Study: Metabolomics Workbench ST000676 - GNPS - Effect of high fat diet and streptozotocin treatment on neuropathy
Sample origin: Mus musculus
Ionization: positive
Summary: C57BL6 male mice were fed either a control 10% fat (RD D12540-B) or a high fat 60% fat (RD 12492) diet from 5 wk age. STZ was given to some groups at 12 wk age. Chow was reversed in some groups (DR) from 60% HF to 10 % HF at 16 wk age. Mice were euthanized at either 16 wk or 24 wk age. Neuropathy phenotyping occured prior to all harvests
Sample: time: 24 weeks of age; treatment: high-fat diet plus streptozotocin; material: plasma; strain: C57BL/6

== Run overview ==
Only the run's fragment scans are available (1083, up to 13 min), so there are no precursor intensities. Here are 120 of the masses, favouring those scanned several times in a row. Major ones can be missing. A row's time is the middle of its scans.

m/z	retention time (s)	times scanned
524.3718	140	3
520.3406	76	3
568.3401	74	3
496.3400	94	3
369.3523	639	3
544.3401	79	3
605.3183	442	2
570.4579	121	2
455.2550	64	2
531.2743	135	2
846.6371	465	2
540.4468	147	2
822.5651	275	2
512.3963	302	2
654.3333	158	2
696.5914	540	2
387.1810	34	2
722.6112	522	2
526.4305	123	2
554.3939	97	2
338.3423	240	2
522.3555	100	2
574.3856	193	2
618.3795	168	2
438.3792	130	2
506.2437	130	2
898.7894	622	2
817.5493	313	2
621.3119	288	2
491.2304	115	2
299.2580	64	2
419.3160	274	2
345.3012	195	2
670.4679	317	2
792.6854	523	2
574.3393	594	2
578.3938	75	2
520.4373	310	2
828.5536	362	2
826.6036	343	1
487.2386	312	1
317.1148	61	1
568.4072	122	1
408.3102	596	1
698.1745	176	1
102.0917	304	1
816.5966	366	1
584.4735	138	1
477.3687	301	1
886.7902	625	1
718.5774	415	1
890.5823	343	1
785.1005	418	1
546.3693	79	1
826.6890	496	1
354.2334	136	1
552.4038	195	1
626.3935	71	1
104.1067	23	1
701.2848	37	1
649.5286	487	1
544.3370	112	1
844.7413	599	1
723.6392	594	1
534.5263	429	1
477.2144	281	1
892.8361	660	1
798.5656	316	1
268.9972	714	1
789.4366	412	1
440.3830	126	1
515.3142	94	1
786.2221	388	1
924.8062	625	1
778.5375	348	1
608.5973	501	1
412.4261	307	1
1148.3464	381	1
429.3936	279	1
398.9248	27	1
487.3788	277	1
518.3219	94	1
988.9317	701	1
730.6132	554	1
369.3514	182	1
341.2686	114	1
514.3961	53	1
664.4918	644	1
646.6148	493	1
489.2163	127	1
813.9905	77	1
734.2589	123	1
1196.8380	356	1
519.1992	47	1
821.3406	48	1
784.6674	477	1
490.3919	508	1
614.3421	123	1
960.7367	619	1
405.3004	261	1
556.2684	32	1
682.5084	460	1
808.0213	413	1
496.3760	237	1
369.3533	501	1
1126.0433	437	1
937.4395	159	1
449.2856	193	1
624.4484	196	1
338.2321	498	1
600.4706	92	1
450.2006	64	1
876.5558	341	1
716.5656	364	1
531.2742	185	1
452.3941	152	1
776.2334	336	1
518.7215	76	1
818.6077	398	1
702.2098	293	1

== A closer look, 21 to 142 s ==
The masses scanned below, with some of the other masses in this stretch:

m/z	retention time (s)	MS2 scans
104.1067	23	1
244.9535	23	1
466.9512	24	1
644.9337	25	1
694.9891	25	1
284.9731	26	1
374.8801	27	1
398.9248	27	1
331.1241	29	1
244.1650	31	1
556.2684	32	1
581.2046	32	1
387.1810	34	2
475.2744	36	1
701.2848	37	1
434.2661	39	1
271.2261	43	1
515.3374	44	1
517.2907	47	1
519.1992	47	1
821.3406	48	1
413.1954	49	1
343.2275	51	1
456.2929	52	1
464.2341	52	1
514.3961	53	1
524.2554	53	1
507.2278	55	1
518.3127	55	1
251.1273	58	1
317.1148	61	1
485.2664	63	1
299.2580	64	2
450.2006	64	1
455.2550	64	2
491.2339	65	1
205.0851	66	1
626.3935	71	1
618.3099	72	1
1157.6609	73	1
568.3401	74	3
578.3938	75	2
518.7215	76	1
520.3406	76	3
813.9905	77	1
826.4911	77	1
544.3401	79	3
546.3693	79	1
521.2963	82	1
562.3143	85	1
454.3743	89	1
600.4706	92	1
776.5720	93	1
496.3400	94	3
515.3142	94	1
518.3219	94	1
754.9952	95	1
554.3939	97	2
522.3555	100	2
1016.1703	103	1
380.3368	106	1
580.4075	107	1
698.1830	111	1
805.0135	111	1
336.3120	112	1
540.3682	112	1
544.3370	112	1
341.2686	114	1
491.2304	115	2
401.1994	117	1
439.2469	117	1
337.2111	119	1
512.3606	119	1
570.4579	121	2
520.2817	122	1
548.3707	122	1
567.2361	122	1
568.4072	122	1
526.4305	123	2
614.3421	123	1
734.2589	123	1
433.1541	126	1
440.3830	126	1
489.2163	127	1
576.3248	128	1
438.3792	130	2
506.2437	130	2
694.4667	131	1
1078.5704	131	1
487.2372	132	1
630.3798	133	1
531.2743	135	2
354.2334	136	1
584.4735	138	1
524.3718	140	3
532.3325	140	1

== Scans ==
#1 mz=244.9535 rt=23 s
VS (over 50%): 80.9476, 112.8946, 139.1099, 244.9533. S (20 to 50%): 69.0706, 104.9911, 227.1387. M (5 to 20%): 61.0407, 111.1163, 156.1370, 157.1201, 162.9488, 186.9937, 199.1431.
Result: Reads as inorganic or metal-containing ion. This scan alone may not settle the call. Estimated probability 0.72.

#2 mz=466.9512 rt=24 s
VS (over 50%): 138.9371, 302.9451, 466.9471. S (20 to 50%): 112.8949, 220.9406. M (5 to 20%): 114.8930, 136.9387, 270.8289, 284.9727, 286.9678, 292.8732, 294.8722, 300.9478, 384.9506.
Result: Reads as inorganic or metal-containing ion. Estimated probability 0.80.

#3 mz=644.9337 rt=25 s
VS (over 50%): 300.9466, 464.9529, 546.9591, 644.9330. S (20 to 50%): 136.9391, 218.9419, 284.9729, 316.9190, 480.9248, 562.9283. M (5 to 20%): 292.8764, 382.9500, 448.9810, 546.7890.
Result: Reads as inorganic or metal-containing ion. Estimated probability 0.80.

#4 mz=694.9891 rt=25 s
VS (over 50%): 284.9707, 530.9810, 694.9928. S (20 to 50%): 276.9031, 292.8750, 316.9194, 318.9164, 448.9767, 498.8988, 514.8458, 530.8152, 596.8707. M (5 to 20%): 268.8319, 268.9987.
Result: Probably not a sample metabolite as such: salt cluster ion, C14H24O18PNa8+. This scan alone may not settle the call. Estimated probability 0.83.

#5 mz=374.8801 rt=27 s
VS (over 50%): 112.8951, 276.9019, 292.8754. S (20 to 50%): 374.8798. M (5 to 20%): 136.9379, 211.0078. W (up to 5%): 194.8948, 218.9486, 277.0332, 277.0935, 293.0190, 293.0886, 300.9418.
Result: Reads as inorganic or metal-containing ion. Estimated probability 0.80.

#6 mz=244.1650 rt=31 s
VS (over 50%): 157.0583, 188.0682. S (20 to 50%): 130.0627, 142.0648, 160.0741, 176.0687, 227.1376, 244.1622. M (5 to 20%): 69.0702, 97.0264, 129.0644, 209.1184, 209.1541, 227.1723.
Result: Tentative composition C11H22N3O3+. This scan alone may not settle the call. Much of the strong signal is not assigned to this ion.

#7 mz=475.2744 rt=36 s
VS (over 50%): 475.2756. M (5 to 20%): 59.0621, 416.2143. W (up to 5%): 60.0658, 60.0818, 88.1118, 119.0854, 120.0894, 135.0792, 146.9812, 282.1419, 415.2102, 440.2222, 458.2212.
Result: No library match. No confident formula. Low-mass fragments fit 119.0854 C9H11+, 88.1118 C5H14N+, 60.0818 C3H10N+.

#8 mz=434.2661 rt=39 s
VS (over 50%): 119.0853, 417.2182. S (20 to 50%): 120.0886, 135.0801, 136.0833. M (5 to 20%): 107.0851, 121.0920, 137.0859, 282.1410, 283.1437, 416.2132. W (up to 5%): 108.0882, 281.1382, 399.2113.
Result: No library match. No confident formula. Low-mass fragments fit 119.0853 C9H11+, 107.0851 C8H11+.

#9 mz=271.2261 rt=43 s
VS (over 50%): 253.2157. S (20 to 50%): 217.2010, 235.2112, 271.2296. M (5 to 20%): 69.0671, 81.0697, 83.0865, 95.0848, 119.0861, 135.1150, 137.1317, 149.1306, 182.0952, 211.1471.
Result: Tentative composition C16H31O3+. Estimated probability 0.54.
Assigned peaks:
  81.0697 = C6H9+
  83.0865 = C6H11+
  95.0848 = C7H11+
  119.0861 = C9H11+
  137.1317 = C10H17+
  253.2157 = C16H29O2+ (loss of H2O)

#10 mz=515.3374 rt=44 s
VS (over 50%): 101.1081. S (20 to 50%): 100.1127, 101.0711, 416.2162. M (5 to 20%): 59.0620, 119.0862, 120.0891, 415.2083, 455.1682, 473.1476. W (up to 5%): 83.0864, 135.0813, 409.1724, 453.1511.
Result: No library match. No confident formula. Low-mass fragments fit 119.0862 C9H11+, 101.1081 C5H13N2+, 101.0711 C4H9N2O+, 100.1127 C6H14N+.

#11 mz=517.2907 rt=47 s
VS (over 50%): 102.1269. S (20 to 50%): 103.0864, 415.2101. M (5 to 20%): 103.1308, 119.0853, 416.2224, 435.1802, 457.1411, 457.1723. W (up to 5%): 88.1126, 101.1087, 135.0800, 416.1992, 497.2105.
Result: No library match. No confident formula. Low-mass fragments fit 119.0853 C9H11+, 103.0864 C4H11N2O+, 102.1269 C6H16N+.

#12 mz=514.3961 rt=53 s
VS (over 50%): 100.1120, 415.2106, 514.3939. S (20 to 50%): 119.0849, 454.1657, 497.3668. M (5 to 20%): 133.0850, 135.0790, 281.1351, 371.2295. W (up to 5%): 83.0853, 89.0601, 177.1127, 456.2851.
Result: Tentative composition C25H56NO9+. This scan alone may not settle the call. Estimated probability 0.79.
Assigned peaks:
  83.0853 = C6H11+
  89.0601 = C4H9O2+
  119.0849 = C9H11+
  133.0850 = C6H13O3+
  135.0790 = C9H11O+
  177.1127 = C8H17O4+
  371.2295 = C16H35O9+
  497.3668 = C25H53O9+ (loss of NH3)
  514.3939 = C25H56NO9+ precursor

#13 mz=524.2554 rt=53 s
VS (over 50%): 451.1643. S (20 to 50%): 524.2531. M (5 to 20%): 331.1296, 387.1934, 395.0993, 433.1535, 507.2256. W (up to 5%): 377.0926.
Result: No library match. No confident formula.

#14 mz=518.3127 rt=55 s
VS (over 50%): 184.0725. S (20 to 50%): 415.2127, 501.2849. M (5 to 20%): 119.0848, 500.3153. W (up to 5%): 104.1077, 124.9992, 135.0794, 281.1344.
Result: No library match. Candidate ion formulas, none certain: C29H44NO7+ 0.77; C27H45NNaO7+ 0.22. Top candidate: [M+NH4]+ of C29H40O7. If C29H44NO7+: peaks explained: 501.2849 C29H41O7+, 415.2127 C24H31O6+, 135.0794 C9H11O+, 119.0848 C9H11+. Mass differences fit NH3 to 501.2849.

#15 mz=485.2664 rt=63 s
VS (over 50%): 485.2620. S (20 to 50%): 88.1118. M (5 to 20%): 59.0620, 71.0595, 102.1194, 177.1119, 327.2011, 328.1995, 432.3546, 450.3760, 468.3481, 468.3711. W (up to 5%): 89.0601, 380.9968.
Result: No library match. No confident formula. Low-mass fragments fit 89.0601 C4H9O2+, 88.1118 C5H14N+, 71.0595 C3H7N2+. Often a marker: 89.0601 (polyethylene glycol unit); isomers are possible.

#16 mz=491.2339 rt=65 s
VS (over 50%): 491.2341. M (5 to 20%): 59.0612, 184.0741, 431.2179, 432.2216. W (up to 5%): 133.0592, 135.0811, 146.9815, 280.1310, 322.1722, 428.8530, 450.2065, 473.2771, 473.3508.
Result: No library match. No confident formula. Low-mass fragments fit 135.0811 C9H11O+, 59.0612 C2H7N2+.

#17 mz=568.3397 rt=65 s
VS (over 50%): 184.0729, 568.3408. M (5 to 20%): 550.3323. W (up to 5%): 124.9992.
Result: LPC 22:6, C30H50NO7P, [M+H]+ (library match). The chain is known only by its carbons and double bonds.
Assigned peaks:
  124.9992 = C2H6O4P+
  184.0729 = C5H15NO4P+
  568.3408 = C30H51NO7P+ precursor

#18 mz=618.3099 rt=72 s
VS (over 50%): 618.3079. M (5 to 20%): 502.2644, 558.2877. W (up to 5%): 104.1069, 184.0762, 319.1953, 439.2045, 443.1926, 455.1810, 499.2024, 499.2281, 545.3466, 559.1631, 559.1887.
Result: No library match. No confident formula. Mass differences fit C2H4O2 to 558.2877. Low-mass fragments fit 104.1069 C5H14NO+. Often a marker: 104.1069 (choline); isomers are possible.

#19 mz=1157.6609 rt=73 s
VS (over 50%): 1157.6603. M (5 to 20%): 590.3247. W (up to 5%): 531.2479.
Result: Comes out with scan 17, and the two masses fit one molecule, C30H50NO7P, as [M+H]+ there and [2M+Na]+ here. The ion is then C60H100N2NaO14P2+.

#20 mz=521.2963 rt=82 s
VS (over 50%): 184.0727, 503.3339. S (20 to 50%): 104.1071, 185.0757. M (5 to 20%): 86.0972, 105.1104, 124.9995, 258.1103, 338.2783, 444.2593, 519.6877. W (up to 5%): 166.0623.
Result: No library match. No confident formula. Low-mass fragments fit 104.1071 C5H14NO+, 86.0972 C5H12N+. Often a marker: 104.1071 (choline); isomers are possible.

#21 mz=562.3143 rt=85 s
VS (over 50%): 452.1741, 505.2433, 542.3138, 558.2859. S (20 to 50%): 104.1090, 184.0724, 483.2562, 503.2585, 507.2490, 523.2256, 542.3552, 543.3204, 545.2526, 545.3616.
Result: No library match. No confident formula.

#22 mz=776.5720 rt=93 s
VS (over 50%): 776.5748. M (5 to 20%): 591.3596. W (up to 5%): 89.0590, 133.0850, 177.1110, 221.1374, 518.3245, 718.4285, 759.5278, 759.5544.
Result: C38H82NO14+; most likely C38H78O14 as [M+NH4]+. No structure assigned. Estimated probability 0.78.
Assigned peaks:
  89.0590 = C4H9O2+
  133.0850 = C6H13O3+
  177.1110 = C8H17O4+
  221.1374 = C10H21O5+
  591.3596 = C26H55O14+
  776.5748 = C38H82NO14+ precursor
Candidates for C38H78O14 [M+NH4]+, with the chance of each:
  CCCCCCCCCCCCOCCOCCOCCOCCOCCOCCOCCOCCOCCOCCOCCOCCOCCO, p=21%
  not listed, p=79%

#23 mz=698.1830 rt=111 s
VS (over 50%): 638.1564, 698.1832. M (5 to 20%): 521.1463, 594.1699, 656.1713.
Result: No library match. No confident formula. Mass differences fit C2H2O to 656.1713, C2H4O2 to 638.1564.

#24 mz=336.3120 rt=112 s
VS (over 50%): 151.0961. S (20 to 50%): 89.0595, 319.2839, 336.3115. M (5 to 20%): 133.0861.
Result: [M+NH4]+ of C18H38O4; probably Triethylene Glycol Monododecyl Ether, CCCCCCCCCCCCOCCOCCOCCO or a near isomer. Estimated probability 0.80.
Assigned peaks:
  151.0961 = C6H15O4+
  319.2839 = C18H39O4+ (loss of NH3)
  336.3115 = C18H42NO4+ precursor

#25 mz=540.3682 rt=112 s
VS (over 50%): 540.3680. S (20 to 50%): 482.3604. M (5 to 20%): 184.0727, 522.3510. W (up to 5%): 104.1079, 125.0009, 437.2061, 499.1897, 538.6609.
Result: Tentative composition C26H55NO8P+. Estimated probability 0.58.
Assigned peaks:
  104.1079 = C5H14NO+
  184.0727 = C5H15NO4P+
  482.3604 = C24H53NO6P+ (loss of C2H2O2)
  522.3510 = C26H53NO7P+ (loss of H2O)
  540.3680 = C26H55NO8P+ precursor

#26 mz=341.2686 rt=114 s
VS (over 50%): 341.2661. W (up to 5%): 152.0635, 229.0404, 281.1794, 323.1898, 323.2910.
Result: Comes out with scan 24, and the two masses fit one molecule, C18H38O4, as [M+NH4]+ there and [M+Na]+ here. So this ion is probably C18H38NaO4+.

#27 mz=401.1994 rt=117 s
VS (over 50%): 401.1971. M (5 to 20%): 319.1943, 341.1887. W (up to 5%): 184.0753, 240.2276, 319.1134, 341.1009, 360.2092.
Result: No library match. Candidate ion formulas, none certain: C23H30ClN2O2+ 0.22.

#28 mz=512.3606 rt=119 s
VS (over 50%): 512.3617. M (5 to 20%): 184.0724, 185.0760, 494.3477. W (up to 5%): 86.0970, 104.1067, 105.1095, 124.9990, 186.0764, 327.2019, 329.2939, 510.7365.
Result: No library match. No confident formula. Mass differences fit H2O to 494.3477. Low-mass fragments fit 104.1067 C5H14NO+. Often a marker: 104.1067 (choline); isomers are possible.

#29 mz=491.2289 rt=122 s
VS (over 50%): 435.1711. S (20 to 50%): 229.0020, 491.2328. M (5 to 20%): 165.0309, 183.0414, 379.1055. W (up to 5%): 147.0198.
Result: Tentative composition C23H41O7P2+. Estimated probability 0.59.
Assigned peaks:
  165.0309 = C5H10O4P+
  229.0020 = C5H11O6P2+
  379.1055 = C15H25O7P2+
  435.1711 = C19H33O7P2+ (loss of C4H8)
  491.2328 = C23H41O7P2+ precursor

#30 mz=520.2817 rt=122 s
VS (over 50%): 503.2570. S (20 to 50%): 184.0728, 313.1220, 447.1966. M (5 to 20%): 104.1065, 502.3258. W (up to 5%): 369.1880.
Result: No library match. Candidate ion formulas, none certain: C27H42N3O5S+ 0.17. Low-mass fragments fit 104.1065 C5H14NO+.

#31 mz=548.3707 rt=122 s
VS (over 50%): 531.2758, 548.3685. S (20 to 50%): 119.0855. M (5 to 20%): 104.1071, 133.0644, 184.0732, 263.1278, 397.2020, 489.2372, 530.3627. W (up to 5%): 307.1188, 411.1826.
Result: The ion is C28H55NO7P+.

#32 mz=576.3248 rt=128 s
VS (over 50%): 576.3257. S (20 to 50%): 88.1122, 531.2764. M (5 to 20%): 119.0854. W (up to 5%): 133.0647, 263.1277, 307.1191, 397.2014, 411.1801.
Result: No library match. No confident formula. Low-mass fragments fit 119.0854 C9H11+, 88.1122 C5H14N+.

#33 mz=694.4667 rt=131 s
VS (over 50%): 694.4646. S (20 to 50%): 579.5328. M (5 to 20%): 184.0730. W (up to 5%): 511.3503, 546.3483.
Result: Tentative composition C35H69NO10P+.

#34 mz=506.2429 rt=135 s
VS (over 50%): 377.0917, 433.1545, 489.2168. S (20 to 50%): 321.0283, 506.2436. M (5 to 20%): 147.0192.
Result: C23H42NO7P2+; most likely C23H38O7P2 as [M+NH4]+. No structure assigned. Estimated probability 0.81.
Assigned peaks:
  147.0192 = C5H8O3P+
  321.0283 = C11H15O7P2+
  377.0917 = C15H23O7P2+
  433.1545 = C19H31O7P2+ (loss of C4H11N)
  489.2168 = C23H39O7P2+ (loss of NH3)
  506.2436 = C23H42NO7P2+ precursor
Candidates for C23H38O7P2 [M+NH4]+, with the chance of each:
  CC(C)(C)c1cc(C(C)(C)C)c(OP2OCC3(CO2)COP(=O)(O)OC3)c(C(C)(C)C)c1 (in silico), p=18%
  not listed, p=82%

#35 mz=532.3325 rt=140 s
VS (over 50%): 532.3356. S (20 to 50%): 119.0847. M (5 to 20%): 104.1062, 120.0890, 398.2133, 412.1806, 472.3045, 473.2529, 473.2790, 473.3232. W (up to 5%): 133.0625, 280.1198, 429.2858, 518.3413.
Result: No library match. No confident formula. Low-mass fragments fit 119.0847 C9H11+, 104.1062 C5H14NO+. Often a marker: 104.1062 (choline); isomers are possible.

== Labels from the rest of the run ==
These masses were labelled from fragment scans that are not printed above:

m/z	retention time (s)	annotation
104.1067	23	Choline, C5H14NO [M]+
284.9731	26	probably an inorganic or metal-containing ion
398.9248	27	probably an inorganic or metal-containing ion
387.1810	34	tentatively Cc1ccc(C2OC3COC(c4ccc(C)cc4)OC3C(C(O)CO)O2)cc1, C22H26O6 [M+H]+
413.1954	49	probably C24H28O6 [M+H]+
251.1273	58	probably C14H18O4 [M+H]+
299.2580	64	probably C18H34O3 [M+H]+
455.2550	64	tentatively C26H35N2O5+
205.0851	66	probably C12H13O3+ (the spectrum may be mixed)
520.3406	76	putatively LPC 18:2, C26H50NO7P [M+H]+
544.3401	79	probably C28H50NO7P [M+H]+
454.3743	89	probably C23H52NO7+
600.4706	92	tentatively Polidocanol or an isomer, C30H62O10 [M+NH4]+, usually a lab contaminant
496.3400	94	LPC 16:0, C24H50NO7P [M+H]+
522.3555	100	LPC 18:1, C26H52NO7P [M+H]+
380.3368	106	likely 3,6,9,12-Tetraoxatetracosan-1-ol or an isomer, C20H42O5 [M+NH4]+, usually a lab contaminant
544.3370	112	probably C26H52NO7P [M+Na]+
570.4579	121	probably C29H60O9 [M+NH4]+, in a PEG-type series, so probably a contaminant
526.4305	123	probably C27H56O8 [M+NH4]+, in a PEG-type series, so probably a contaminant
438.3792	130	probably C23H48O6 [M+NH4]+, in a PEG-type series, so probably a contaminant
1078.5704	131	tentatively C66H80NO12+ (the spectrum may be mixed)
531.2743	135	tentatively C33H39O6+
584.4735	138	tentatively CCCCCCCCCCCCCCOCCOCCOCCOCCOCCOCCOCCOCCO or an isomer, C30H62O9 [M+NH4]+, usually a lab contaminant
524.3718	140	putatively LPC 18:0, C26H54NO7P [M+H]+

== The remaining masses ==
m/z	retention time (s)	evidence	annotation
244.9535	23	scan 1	probably an inorganic or metal-containing ion
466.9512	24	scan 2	probably an inorganic or metal-containing ion
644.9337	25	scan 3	probably an inorganic or metal-containing ion
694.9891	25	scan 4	probably a salt cluster ion
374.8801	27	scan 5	probably an inorganic or metal-containing ion
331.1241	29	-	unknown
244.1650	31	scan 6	tentatively C11H22N3O3+ (the spectrum may be mixed)
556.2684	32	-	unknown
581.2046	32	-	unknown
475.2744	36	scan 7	unknown
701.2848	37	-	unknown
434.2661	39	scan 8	unknown
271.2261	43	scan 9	tentatively C16H31O3+
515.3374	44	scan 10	unknown
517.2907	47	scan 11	unknown
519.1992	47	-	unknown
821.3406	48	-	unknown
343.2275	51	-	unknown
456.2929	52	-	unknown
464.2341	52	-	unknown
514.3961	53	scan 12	tentatively C25H56NO9+
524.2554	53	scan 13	unknown
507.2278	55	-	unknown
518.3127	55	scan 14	unknown
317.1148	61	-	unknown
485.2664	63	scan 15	unknown
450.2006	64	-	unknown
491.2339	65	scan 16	unknown
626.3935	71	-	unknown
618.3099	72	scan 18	unknown
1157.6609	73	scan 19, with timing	probably [2M+Na]+ of the molecule that gives 568.3401 (putatively LPC 22:6)
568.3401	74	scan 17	putatively LPC 22:6, C30H50NO7P [M+H]+
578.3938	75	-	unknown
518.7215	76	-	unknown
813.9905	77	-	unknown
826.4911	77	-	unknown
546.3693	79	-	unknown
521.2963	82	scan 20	unknown
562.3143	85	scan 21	unknown
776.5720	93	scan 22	probably C38H78O14 [M+NH4]+
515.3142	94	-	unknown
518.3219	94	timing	probably [M+Na]+ of the molecule that gives 496.3400 (LPC 16:0)
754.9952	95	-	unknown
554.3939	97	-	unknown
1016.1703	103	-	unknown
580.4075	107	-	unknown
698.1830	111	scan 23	unknown
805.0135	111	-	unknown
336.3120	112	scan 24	likely Triethylene Glycol Monododecyl Ether or an isomer, C18H38O4 [M+NH4]+, usually a lab contaminant
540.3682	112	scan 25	tentatively C26H55NO8P+
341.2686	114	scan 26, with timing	probably [M+Na]+ of the molecule that gives 336.3120 (likely Triethylene Glycol Monododecyl Ether or an isomer), usually a lab contaminant
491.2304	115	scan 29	tentatively C23H41O7P2+
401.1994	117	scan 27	unknown
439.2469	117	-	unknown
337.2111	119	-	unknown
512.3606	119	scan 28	unknown
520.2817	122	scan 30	unknown
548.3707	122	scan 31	probably C28H55NO7P+
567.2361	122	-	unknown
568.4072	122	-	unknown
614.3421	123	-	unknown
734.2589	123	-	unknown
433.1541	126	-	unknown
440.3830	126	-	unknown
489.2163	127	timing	probably [M+H]+ of the molecule that gives 506.2437 (C23H38O7P2)
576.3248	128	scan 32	unknown
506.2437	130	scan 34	probably C23H38O7P2 [M+NH4]+
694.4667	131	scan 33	tentatively C35H69NO10P+
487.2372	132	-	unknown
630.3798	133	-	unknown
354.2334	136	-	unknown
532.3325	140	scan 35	unknown

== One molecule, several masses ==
- At 74 s, 2 masses probably come from one molecule, putatively LPC 22:6 (C30H50NO7P): 568.3401 [M+H]+ and 1157.6609 [2M+Na]+.
- At 94 s, 2 masses probably come from one molecule, LPC 16:0 (C24H50NO7P): 496.3400 [M+H]+ and 518.3219 [M+Na]+.
- At 112 s, 2 masses probably come from one molecule, likely Triethylene Glycol Monododecyl Ether or an isomer (C18H38O4), usually a lab contaminant: 336.3120 [M+NH4]+ and 341.2686 [M+Na]+.
- At 130 s, 2 masses probably come from one molecule, C23H38O7P2: 506.2437 [M+NH4]+ and 489.2163 [M+H]+.